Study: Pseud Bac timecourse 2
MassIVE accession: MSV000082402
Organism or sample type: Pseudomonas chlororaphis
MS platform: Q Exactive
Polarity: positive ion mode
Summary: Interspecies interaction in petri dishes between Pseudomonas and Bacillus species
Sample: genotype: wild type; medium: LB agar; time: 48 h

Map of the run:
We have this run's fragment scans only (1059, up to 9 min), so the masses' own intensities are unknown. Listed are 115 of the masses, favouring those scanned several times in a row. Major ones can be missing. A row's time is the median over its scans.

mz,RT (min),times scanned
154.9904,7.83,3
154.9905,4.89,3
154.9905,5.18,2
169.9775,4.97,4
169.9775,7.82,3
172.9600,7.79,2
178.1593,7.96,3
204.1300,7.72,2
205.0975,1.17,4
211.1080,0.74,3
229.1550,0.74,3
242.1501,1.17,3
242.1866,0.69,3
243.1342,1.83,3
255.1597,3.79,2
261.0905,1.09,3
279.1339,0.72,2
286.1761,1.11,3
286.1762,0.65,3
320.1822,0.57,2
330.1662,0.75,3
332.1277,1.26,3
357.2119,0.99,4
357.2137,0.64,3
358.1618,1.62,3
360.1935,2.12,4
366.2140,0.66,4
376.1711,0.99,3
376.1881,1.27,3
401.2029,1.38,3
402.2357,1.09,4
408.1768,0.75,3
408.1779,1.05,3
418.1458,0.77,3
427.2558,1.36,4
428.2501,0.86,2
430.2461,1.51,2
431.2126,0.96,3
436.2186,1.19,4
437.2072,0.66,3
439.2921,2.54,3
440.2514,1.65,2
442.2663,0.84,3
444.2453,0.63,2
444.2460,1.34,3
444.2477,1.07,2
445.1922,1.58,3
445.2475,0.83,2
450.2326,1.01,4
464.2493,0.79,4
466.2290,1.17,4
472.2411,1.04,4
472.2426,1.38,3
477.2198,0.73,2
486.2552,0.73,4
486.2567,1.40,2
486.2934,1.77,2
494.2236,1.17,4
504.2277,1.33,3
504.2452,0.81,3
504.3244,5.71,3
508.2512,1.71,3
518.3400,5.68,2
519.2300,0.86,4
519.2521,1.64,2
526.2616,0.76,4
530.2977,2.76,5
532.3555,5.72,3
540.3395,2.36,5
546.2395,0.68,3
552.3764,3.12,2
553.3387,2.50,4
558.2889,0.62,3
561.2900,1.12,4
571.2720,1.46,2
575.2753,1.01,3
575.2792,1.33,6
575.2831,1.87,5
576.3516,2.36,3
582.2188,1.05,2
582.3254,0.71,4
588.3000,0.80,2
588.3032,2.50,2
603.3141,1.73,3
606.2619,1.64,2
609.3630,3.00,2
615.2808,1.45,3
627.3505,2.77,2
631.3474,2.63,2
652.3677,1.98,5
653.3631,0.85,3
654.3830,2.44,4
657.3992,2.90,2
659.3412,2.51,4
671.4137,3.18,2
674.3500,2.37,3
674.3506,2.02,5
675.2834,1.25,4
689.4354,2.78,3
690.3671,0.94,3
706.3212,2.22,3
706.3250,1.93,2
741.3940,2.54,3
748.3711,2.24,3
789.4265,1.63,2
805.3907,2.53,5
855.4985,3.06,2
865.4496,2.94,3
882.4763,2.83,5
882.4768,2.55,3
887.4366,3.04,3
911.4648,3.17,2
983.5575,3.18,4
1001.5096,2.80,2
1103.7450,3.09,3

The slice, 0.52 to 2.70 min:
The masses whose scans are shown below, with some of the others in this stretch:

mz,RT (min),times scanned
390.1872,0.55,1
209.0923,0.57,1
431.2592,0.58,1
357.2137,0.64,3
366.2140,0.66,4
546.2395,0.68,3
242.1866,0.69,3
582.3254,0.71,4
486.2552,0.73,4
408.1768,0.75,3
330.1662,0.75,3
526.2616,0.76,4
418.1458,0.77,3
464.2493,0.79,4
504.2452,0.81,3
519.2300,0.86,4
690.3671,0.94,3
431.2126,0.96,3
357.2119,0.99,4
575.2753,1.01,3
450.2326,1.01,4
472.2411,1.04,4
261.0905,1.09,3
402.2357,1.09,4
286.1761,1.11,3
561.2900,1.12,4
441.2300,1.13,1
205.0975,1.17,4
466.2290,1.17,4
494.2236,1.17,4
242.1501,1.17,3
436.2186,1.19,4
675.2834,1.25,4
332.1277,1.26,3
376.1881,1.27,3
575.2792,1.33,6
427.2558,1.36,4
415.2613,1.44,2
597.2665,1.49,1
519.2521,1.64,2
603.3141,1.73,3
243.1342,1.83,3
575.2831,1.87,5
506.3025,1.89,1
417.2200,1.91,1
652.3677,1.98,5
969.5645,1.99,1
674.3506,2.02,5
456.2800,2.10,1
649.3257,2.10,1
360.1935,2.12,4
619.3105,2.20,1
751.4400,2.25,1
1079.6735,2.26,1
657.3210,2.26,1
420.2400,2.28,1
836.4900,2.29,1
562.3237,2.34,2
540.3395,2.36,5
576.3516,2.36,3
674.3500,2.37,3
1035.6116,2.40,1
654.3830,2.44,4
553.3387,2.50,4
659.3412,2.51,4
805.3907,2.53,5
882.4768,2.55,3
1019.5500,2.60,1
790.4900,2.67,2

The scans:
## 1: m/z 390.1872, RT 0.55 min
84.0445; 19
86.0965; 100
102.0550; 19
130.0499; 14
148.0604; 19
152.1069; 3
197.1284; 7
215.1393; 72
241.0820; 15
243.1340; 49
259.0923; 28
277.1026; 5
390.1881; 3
Tentatively Leu-Glu-Glu, CC(C)CC(N)C(=O)NC(CCC(=O)O)C(=O)NC(CCC(=O)O)C(=O)O or a related isomer (C16H27N3O8, [M+H]+). Estimated probability 0.52. Class: Polypeptides.
Peak assignments:
- 84.0445: C4H6NO+
- 86.0965: C5H12N+
- 102.0550: C4H8NO2+
- 130.0499: C5H8NO3+
- 148.0604: C5H10NO4+
- 197.1284: C10H17N2O2+
- 215.1393: C10H19N2O3+
- 241.0820: C10H13N2O5+
- 243.1340: C11H19N2O4+
- 259.0923: C10H15N2O6+
- 277.1026: C10H17N2O7+
- 390.1881: precursor
Candidates for C16H27N3O8 [M+H]+, with the chance of each:
- Leu-Glu-Glu, CC(C)CC(N)C(=O)NC(CCC(=O)O)C(=O)NC(CCC(=O)O)C(=O)O 0.40
- Ile-Glu-Glu, CCC(C)C(N)C(=O)NC(CCC(=O)O)C(=O)NC(CCC(=O)O)C(=O)O 0.06
- something else 0.54

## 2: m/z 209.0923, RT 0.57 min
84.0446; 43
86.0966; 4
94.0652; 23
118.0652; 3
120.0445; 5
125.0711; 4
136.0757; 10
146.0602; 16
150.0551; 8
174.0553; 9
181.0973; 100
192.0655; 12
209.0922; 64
Likely Kynurenine, Nc1ccccc1C(=O)CC(N)C(=O)O (C10H12N2O3, [M+H]+). Estimated probability 0.85.
Peak assignments:
- 84.0446: C4H6NO+
- 94.0652: C6H8N+ (piece *c1ccccc1N)
- 120.0445: C7H6NO+ (piece *C(=O)c1ccccc1N)
- 125.0711: C6H9N2O+ loss of C4H4O2
- 136.0757: C8H10NO+ (piece *CC(=O)c1ccccc1N)
- 146.0602: C9H8NO+ loss of CH5NO2
- 150.0551: C8H8NO2+ loss of C2H5NO
- 174.0553: C10H8NO2+ loss of H2O + NH3
- 181.0973: C9H13N2O2+ loss of CO
- 192.0655: C10H10NO3+ loss of NH3
- 209.0922: precursor
Candidates for C10H12N2O3 [M+H]+, with the chance of each:
- Kynurenine, Nc1ccccc1C(=O)CC(N)C(=O)O 0.85
- something else 0.15

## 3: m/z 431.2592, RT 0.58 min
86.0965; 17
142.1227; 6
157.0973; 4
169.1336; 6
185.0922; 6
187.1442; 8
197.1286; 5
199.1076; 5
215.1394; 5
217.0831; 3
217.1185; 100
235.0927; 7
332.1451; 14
By mass alone: 142.1227 C8H16NO+, 86.0965 C5H12N+.

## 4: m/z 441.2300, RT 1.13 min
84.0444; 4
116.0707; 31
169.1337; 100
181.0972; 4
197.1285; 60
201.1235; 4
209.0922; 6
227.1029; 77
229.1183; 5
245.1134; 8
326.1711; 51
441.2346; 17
By mass alone: 169.1337 C9H17N2O+, 116.0707 C5H10NO2+.

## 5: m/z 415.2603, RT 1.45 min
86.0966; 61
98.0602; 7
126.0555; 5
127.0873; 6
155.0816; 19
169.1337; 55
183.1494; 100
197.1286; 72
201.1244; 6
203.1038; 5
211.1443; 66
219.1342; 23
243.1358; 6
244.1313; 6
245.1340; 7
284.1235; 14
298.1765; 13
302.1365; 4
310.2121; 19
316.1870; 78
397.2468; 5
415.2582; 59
By mass alone: 169.1337 C9H17N2O+, 155.0816 C7H11N2O2+, 127.0873 C6H11N2O+, 126.0555 C6H8NO2+, 98.0602 C5H8NO+, 86.0966 C5H12N+.

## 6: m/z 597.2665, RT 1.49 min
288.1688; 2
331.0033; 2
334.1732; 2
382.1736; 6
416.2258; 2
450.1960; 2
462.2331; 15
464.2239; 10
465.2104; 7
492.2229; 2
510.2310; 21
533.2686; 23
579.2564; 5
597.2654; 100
Ion C27H38N6NaO8+, likely [M+Na]+ of C27H38N6O8; structure open. This scan alone may not settle the call. Estimated probability 0.71.
Peak assignments:
- 288.1688: C14H23N3NaO2+
- 450.1960: C18H29N5NaO7+
- 510.2310: C24H33N5NaO6+ loss of C3H5NO2
- 579.2564: C27H36N6NaO7+ loss of H2O
- 597.2654: precursor
Candidates for C27H38N6O8 [M+Na]+, with the chance of each:
- NC(=O)CCC(NC(=O)C1CCCN1C(=O)C1CCCN1C(=O)C(N)Cc1ccccc1)C(=O)NC(CO)C(=O)O 0.27
- something else 0.73

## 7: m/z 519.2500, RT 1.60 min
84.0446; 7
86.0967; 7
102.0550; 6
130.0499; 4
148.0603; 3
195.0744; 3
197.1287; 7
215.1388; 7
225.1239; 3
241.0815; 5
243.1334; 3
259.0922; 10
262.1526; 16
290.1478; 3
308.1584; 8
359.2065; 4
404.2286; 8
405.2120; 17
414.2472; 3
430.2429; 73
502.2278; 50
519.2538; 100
By mass alone: 130.0499 C5H8NO3+, 102.0550 C4H8NO2+, 86.0967 C5H12N+, 84.0446 C4H6NO+.

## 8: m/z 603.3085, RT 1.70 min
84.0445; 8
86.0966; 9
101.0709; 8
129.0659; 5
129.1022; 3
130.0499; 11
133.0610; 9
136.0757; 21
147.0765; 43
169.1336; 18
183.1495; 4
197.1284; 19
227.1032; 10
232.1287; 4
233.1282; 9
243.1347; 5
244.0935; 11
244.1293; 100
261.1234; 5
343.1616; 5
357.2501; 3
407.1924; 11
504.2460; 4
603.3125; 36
Ranked ion formulas (unconfirmed): C23H47N4O14+ 0.54. Assuming C23H47N4O14+: fragment formulas: 407.1924 C18H31O10+, 343.1616 C13H27O10+, 261.1234 C14H17N2O3+, 244.1293 C10H18N3O4+, 244.0935 C9H14N3O5+, 243.1347 C11H19N2O4+, 233.1282 C13H17N2O2+, 227.1032 C10H15N2O4+, 197.1284 C10H17N2O2+, 183.1495 C10H19N2O+, 169.1336 C9H17N2O+, 147.0765 C5H11N2O3+, 136.0757 C8H10NO+, 133.0610 C4H9N2O3+, 130.0499 C5H8NO3+, 129.0659 C5H9N2O2+, 101.0709 C4H9N2O+, 86.0966 C5H12N+, 84.0445 C4H6NO+.

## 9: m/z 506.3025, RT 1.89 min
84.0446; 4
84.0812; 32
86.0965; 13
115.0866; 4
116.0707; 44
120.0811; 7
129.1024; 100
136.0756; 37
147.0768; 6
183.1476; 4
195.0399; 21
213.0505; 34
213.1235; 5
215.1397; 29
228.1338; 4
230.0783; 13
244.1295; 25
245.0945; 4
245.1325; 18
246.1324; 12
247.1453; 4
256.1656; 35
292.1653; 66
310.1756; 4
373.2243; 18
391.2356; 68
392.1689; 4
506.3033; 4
By mass alone: 147.0768 C5H11N2O3+, 129.1024 C6H13N2O+, 120.0811 C8H10N+, 116.0707 C5H10NO2+, 86.0965 C5H12N+, 84.0812 C5H10N+.

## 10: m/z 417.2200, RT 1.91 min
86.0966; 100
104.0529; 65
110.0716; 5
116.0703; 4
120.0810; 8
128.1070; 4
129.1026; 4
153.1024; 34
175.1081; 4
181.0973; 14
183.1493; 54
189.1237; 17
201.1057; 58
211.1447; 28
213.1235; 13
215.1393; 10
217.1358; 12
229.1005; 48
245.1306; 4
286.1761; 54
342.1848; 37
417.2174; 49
By mass alone: 153.1024 C8H13N2O+, 120.0810 C8H10N+, 86.0966 C5H12N+.

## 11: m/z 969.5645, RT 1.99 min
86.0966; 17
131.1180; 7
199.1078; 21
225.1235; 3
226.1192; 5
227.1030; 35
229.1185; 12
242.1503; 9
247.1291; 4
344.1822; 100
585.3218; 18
By mass alone: 131.1180 C6H15N2O+, 86.0966 C5H12N+.

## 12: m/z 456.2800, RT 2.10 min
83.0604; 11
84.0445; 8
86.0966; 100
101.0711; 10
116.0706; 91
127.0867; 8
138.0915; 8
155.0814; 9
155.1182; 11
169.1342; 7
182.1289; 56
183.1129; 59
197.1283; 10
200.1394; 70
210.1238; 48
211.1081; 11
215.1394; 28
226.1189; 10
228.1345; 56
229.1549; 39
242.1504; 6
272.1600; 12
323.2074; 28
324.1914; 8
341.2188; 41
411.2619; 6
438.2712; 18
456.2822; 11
Best ion formula, uncertain: C21H38N5O6+. This scan alone may not settle the call. Estimated probability 0.70.
Peak assignments:
- 83.0604: C4H7N2+
- 84.0445: C4H6NO+
- 86.0966: C5H12N+
- 101.0711: C4H9N2O+
- 116.0706: C5H10NO2+
- 127.0867: C6H11N2O+
- 138.0915: C8H12NO+
- 155.0814: C7H11N2O2+
- 155.1182: C8H15N2O+
- 169.1342: C9H17N2O+
- 182.1289: C9H16N3O+
- 183.1129: C9H15N2O2+
- 197.1283: C10H17N2O2+
- 200.1394: C9H18N3O2+
- 210.1238: C10H16N3O2+
- 211.1081: C10H15N2O3+
- 215.1394: C10H19N2O3+
- 226.1189: C10H16N3O3+
- 228.1345: C10H18N3O3+
- 229.1549: C11H21N2O3+
- 242.1504: C11H20N3O3+
- 272.1600: C12H22N3O4+
- 323.2074: C16H27N4O3+
- 324.1914: C16H26N3O4+
- 341.2188: C16H29N4O4+
- 411.2619: C20H35N4O5+ loss of CH3NO
- 438.2712: C21H36N5O5+ loss of H2O
- 456.2822: precursor
Candidates for C21H37N5O6 [M+H]+, with the chance of each:
- CC(C)CC(NC(=O)C(CCC(N)=O)NC(=O)C1CCCN1C(=O)C(N)C(C)C)C(=O)O (in silico) 0.09
- CCC(C)C(NC(=O)C(CCC(N)=O)NC(=O)C1CCCN1C(=O)C(N)C(C)C)C(=O)O (in silico) 0.03
- something else 0.88

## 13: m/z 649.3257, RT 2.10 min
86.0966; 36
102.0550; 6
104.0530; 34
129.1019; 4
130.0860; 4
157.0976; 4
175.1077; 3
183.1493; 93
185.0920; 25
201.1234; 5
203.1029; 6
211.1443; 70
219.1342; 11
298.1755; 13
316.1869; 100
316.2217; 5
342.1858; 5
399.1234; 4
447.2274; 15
Ion C27H49N6O10S+, likely [M+H]+ of C27H48N6O10S; structure open. Estimated probability 0.86. Class: Carboxylic acids and derivatives.
Peak assignments:
- 86.0966: C5H12N+
- 102.0550: C4H8NO2+
- 104.0530: C4H10NS+
- 130.0860: C6H12NO2+
- 183.1493: C10H19N2O+
- 185.0920: C8H13N2O3+
- 201.1234: C9H17N2O3+
- 203.1029: C8H15N2O4+
- 211.1443: C11H19N2O2+
- 219.1342: C9H19N2O4+
- 298.1755: C14H24N3O4+
- 316.1869: C14H26N3O5+

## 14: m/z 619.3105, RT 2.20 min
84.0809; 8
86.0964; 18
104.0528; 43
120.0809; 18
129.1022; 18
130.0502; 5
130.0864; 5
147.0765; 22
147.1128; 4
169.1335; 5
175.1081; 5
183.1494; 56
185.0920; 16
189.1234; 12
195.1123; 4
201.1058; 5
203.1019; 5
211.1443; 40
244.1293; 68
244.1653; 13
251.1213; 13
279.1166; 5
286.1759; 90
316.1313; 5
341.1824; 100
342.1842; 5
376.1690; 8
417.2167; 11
Ion C26H47N6O9S+, likely [M+H]+ of C26H46N6O9S; structure open. This scan alone may not settle the call. Estimated probability 0.77.
Peak assignments:
- 84.0809: C5H10N+
- 86.0964: C5H12N+
- 104.0528: C4H10NS+
- 120.0809: C8H10N+
- 129.1022: C6H13N2O+
- 130.0502: C5H8NO3+
- 130.0864: C6H12NO2+
- 147.0765: C5H11N2O3+
- 147.1128: C6H15N2O2+
- 169.1335: C9H17N2O+
- 175.1081: C7H15N2O3+
- 183.1494: C10H19N2O+
- 185.0920: C8H13N2O3+
- 189.1234: C8H17N2O3+
- 195.1123: C10H15N2O2+
- 201.1058: C9H17N2OS+
- 203.1019: C8H15N2O4+
- 211.1443: C11H19N2O2+
- 244.1293: C10H18N3O4+
- 244.1653: C11H22N3O3+
- 251.1213: C13H19N2OS+
- 286.1759: C13H24N3O4+

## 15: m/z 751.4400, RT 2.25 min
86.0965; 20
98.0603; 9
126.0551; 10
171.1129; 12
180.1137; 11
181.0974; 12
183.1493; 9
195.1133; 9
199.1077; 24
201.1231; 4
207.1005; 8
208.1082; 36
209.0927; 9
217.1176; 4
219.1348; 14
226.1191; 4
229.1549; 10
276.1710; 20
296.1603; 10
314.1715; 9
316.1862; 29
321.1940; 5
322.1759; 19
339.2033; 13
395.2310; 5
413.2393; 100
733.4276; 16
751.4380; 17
Ranked ion formulas (unconfirmed): C40H59N6O8+ 0.11. Losses from the precursor: H2O to 733.4276. By mass alone: 171.1129 C8H15N2O2+, 126.0551 C6H8NO2+, 98.0603 C5H8NO+, 86.0965 C5H12N+.

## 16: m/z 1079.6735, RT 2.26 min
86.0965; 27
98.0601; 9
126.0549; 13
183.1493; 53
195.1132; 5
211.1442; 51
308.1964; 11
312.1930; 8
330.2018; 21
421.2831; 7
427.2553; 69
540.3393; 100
Composition C52H91N10O14+; not identified further. Estimated probability 0.91. Class: Polypeptides. This ion alone may not settle the call.
Peak assignments:
- 86.0965: C5H12N+
- 98.0601: C5H8NO+
- 126.0549: C6H8NO2+
- 183.1493: C10H19N2O+
- 195.1132: C10H15N2O2+
- 211.1442: C11H19N2O2+
- 308.1964: C16H26N3O3+
- 330.2018: C15H28N3O5+

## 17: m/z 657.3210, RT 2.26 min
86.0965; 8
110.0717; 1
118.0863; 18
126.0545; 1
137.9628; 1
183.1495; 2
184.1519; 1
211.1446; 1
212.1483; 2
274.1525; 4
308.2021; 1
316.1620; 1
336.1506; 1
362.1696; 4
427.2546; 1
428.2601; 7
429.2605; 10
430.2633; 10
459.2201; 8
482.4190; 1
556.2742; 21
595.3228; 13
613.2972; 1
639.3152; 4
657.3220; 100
Ion C30H46N6NaO9+, likely [M+Na]+ of C30H46N6O9; structure open. This scan alone may not settle the call. Estimated probability 0.81.
Peak assignments:
- 86.0965: C5H12N+
- 110.0717: C5H8N3+
- 118.0863: C5H12NO2+
- 126.0545: C6H8NO2+
- 183.1495: C10H19N2O+
- 211.1446: C11H19N2O2+
- 212.1483: C7H19N5NaO+
- 274.1525: C13H21N3NaO2+
- 308.2021: C21H26NO+
- 430.2633: C17H37N5NaO6+
- 595.3228: C29H44N6NaO6+ loss of CH2O3
- 657.3220: precursor
Candidates for C30H46N6O9 [M+Na]+, with the chance of each:
- CC(C)CC(NC(=O)C1CCCN1C(=O)C1CCC(=O)N1)C(=O)N1CCCC1C(=O)N1CCCC1C(=O)NC(C(=O)O)C(C)O (in silico) 0.10
- CCC(C)C(NC(=O)C1CCCN1C(=O)C1CCC(=O)N1)C(=O)N1CCCC1C(=O)N1CCCC1C(=O)NC(C(=O)O)C(C)O (in silico) 0.06
- something else 0.84

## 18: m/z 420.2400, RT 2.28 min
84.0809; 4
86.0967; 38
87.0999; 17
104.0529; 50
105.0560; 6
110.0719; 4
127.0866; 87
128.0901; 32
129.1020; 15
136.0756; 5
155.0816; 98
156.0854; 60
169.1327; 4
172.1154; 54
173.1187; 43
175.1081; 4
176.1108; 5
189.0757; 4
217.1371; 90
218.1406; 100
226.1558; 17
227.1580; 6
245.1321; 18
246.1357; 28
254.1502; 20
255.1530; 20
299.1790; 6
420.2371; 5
By mass alone: 155.0816 C7H11N2O2+, 127.0866 C6H11N2O+, 86.0967 C5H12N+.

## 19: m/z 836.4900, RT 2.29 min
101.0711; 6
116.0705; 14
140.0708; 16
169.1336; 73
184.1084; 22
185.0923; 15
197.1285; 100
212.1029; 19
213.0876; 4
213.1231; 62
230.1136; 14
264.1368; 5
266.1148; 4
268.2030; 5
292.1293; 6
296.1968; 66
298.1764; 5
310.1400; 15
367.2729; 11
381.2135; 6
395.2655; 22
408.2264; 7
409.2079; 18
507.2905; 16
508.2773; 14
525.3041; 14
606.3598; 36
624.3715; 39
Ion C39H66N9O11+, likely [M+H]+ of C39H65N9O11; structure open. Estimated probability 0.80.
Peak assignments:
- 101.0711: C4H9N2O+
- 116.0705: C5H10NO2+
- 140.0708: C7H10NO2+
- 169.1336: C9H17N2O+
- 184.1084: C8H14N3O2+
- 185.0923: C8H13N2O3+
- 197.1285: C10H17N2O2+
- 212.1029: C9H14N3O3+
- 213.1231: C10H17N2O3+
- 230.1136: C9H16N3O4+
- 268.2030: C14H26N3O2+
- 296.1968: C15H26N3O3+

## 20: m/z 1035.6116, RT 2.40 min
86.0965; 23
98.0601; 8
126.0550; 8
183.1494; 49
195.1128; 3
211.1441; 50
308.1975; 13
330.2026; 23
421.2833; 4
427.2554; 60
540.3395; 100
By mass alone: 126.0550 C6H8NO2+, 98.0601 C5H8NO+, 86.0965 C5H12N+.

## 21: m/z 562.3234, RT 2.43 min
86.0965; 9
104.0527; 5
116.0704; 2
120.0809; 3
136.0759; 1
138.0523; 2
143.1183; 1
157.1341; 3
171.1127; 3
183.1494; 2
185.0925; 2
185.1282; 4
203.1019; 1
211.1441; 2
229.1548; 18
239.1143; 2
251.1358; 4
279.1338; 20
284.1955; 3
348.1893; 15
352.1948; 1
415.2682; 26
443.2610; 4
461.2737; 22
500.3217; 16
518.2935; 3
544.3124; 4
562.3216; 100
Tentatively CCC(C)C(N)C(=O)N1CCCC1C(=O)N1CCCC1C(=O)NC(CC(C)C)C(=O)NC(C(=O)O)C(C)O or a related isomer (C26H45N5O7, [M+Na]+). Estimated probability 0.52. Class: Polypeptides.
Peak assignments:
- 86.0965: C5H12N+
- 116.0704: C5H10NO2+
- 120.0809: C8H10N+
- 138.0523: C5H9NNaO2+
- 143.1183: C7H15N2O+
- 157.1341: C8H17N2O+
- 171.1127: C8H15N2O2+
- 183.1494: C10H19N2O+
- 185.0925: C8H13N2O3+
- 185.1282: C9H17N2O2+
- 211.1441: C11H19N2O2+
- 229.1548: C11H21N2O3+
- 239.1143: C10H15N4O3+
- 279.1338: C14H19N2O4+
- 284.1955: C12H27N3NaO3+
- 461.2737: C22H38N4NaO5+
- 500.3217: C25H43N5NaO4+ loss of CH2O3
- 518.2935: C24H41N5NaO6+ loss of C2H4O
- 544.3124: C26H43N5NaO6+ loss of H2O
- 562.3216: precursor
Candidates for C26H45N5O7 [M+Na]+, with the chance of each:
- CCC(C)C(N)C(=O)N1CCCC1C(=O)N1CCCC1C(=O)NC(CC(C)C)C(=O)NC(C(=O)O)C(C)O 0.26
- CCC(C)C(N)C(=O)N1CCCC1C(=O)N1CCCC1C(=O)NC(C(=O)NC(C(=O)O)C(C)O)C(C)CC (in silico) 0.05
- CC(C)CC(N)C(=O)N1CCCC1C(=O)N1CCCC1C(=O)NC(CC(C)C)C(=O)NC(C(=O)O)C(C)O (in silico) 0.03
- CCC(C)C(NC(=O)C1CCCN1C(=O)C1CCCN1C(=O)C(N)CC(C)C)C(=O)NC(C(=O)O)C(C)O (in silico) 0.03
- something else 0.63

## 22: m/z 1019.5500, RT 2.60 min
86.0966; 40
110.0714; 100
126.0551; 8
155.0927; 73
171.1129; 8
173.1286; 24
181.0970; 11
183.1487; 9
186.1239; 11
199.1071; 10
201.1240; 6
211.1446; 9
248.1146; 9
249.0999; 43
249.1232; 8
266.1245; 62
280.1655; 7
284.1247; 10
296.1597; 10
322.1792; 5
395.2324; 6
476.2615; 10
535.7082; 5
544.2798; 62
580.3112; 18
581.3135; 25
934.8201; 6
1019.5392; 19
By mass alone: 173.1286 C8H17N2O2+, 171.1129 C8H15N2O2+, 155.0927 C6H11N4O+, 126.0551 C6H8NO2+, 110.0714 C5H8N3+, 86.0966 C5H12N+.

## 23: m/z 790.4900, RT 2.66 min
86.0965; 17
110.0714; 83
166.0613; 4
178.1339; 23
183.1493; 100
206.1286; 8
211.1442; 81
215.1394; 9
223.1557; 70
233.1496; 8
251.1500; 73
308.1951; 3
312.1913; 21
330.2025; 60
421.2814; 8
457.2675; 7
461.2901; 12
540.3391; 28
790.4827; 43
By mass alone: 110.0714 C5H8N3+, 86.0965 C5H12N+.

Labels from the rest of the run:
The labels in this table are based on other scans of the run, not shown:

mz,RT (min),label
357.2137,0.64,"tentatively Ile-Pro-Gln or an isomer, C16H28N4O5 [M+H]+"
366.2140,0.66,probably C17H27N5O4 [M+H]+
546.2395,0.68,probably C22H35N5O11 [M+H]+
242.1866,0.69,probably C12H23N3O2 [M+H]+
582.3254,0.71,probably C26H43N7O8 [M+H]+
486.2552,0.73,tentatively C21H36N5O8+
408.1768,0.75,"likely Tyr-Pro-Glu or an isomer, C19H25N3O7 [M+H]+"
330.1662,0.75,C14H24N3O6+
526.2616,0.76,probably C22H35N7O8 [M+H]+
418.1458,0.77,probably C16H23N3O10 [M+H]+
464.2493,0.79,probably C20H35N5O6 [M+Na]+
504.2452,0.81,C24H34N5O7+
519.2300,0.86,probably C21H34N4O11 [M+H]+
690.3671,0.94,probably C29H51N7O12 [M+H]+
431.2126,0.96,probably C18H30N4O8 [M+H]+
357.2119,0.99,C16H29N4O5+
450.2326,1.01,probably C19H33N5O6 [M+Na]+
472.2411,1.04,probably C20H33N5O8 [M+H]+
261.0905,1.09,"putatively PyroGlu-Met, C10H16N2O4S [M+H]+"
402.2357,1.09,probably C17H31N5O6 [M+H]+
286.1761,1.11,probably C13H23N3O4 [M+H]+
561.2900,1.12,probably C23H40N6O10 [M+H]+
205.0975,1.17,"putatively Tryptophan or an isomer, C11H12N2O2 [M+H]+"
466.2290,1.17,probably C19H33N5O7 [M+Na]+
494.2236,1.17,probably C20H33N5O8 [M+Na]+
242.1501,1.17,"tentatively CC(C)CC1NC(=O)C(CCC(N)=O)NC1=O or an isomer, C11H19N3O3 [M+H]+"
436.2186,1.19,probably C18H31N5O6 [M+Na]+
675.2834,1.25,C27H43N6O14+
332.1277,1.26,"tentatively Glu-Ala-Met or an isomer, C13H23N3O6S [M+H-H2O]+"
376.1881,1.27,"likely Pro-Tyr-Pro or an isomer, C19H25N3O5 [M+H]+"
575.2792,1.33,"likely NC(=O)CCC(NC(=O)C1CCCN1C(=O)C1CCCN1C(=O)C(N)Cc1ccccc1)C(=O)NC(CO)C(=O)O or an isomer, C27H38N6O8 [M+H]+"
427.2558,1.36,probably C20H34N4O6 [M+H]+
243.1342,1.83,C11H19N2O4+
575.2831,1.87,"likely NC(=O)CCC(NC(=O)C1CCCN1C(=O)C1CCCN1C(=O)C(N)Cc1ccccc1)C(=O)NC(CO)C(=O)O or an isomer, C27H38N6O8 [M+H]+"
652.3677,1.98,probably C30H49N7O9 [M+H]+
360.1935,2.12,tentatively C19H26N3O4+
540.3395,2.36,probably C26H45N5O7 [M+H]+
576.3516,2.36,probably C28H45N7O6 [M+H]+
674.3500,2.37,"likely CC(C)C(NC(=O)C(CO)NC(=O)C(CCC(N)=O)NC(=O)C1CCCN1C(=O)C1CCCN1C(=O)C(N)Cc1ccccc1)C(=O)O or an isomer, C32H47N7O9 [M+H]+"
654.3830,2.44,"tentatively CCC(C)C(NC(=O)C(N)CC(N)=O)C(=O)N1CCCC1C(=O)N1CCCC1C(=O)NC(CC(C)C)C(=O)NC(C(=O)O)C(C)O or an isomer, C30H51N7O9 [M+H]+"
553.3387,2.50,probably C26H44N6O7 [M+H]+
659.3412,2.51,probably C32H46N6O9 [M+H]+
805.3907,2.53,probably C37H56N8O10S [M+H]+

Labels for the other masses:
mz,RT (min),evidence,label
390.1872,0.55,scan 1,"tentatively Leu-Glu-Glu or an isomer, C16H27N3O8 [M+H]+"
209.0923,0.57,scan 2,"likely Kynurenine, C10H12N2O3 [M+H]+"
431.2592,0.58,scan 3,unlabelled
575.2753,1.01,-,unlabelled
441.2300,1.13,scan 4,unlabelled
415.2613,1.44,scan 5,unlabelled
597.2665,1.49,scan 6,probably C27H38N6O8 [M+Na]+
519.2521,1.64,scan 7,unlabelled
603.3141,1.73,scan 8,unlabelled
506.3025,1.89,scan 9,unlabelled
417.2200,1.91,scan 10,unlabelled
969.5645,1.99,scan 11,unlabelled
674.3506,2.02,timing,probably [M+Na]+ of the molecule that gives 652.3677 (C30H49N7O9)
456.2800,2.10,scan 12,tentatively C21H38N5O6+
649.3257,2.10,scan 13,probably C27H48N6O10S [M+H]+
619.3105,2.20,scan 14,probably C26H46N6O9S [M+H]+
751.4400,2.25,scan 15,unlabelled
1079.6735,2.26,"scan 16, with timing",probably [2M+H]+ of the molecule that gives 562.3237 (C26H45N5O7)
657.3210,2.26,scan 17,probably C30H46N6O9 [M+Na]+
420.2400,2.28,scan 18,unlabelled
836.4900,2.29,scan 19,probably C39H65N9O11 [M+H]+
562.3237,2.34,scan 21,"tentatively CCC(C)C(N)C(=O)N1CCCC1C(=O)N1CCCC1C(=O)NC(CC(C)C)C(=O)NC(C(=O)O)C(C)O or an isomer, C26H45N5O7 [M+Na]+"
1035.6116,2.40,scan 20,unlabelled
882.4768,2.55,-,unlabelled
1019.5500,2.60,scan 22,unlabelled
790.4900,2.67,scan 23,unlabelled

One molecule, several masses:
- At 1.98 min, 2 masses probably come from one molecule, C30H49N7O9: 652.3677 [M+H]+ and 674.3506 [M+Na]+.
- At 2.34 min, 2 masses probably come from one molecule, tentatively CCC(C)C(N)C(=O)N1CCCC1C(=O)N1CCCC1C(=O)NC(CC(C)C)C(=O)NC(C(=O)O)C(C)O or an isomer (C26H45N5O7): 562.3237 [M+Na]+ and 1079.6735 [2M+H]+.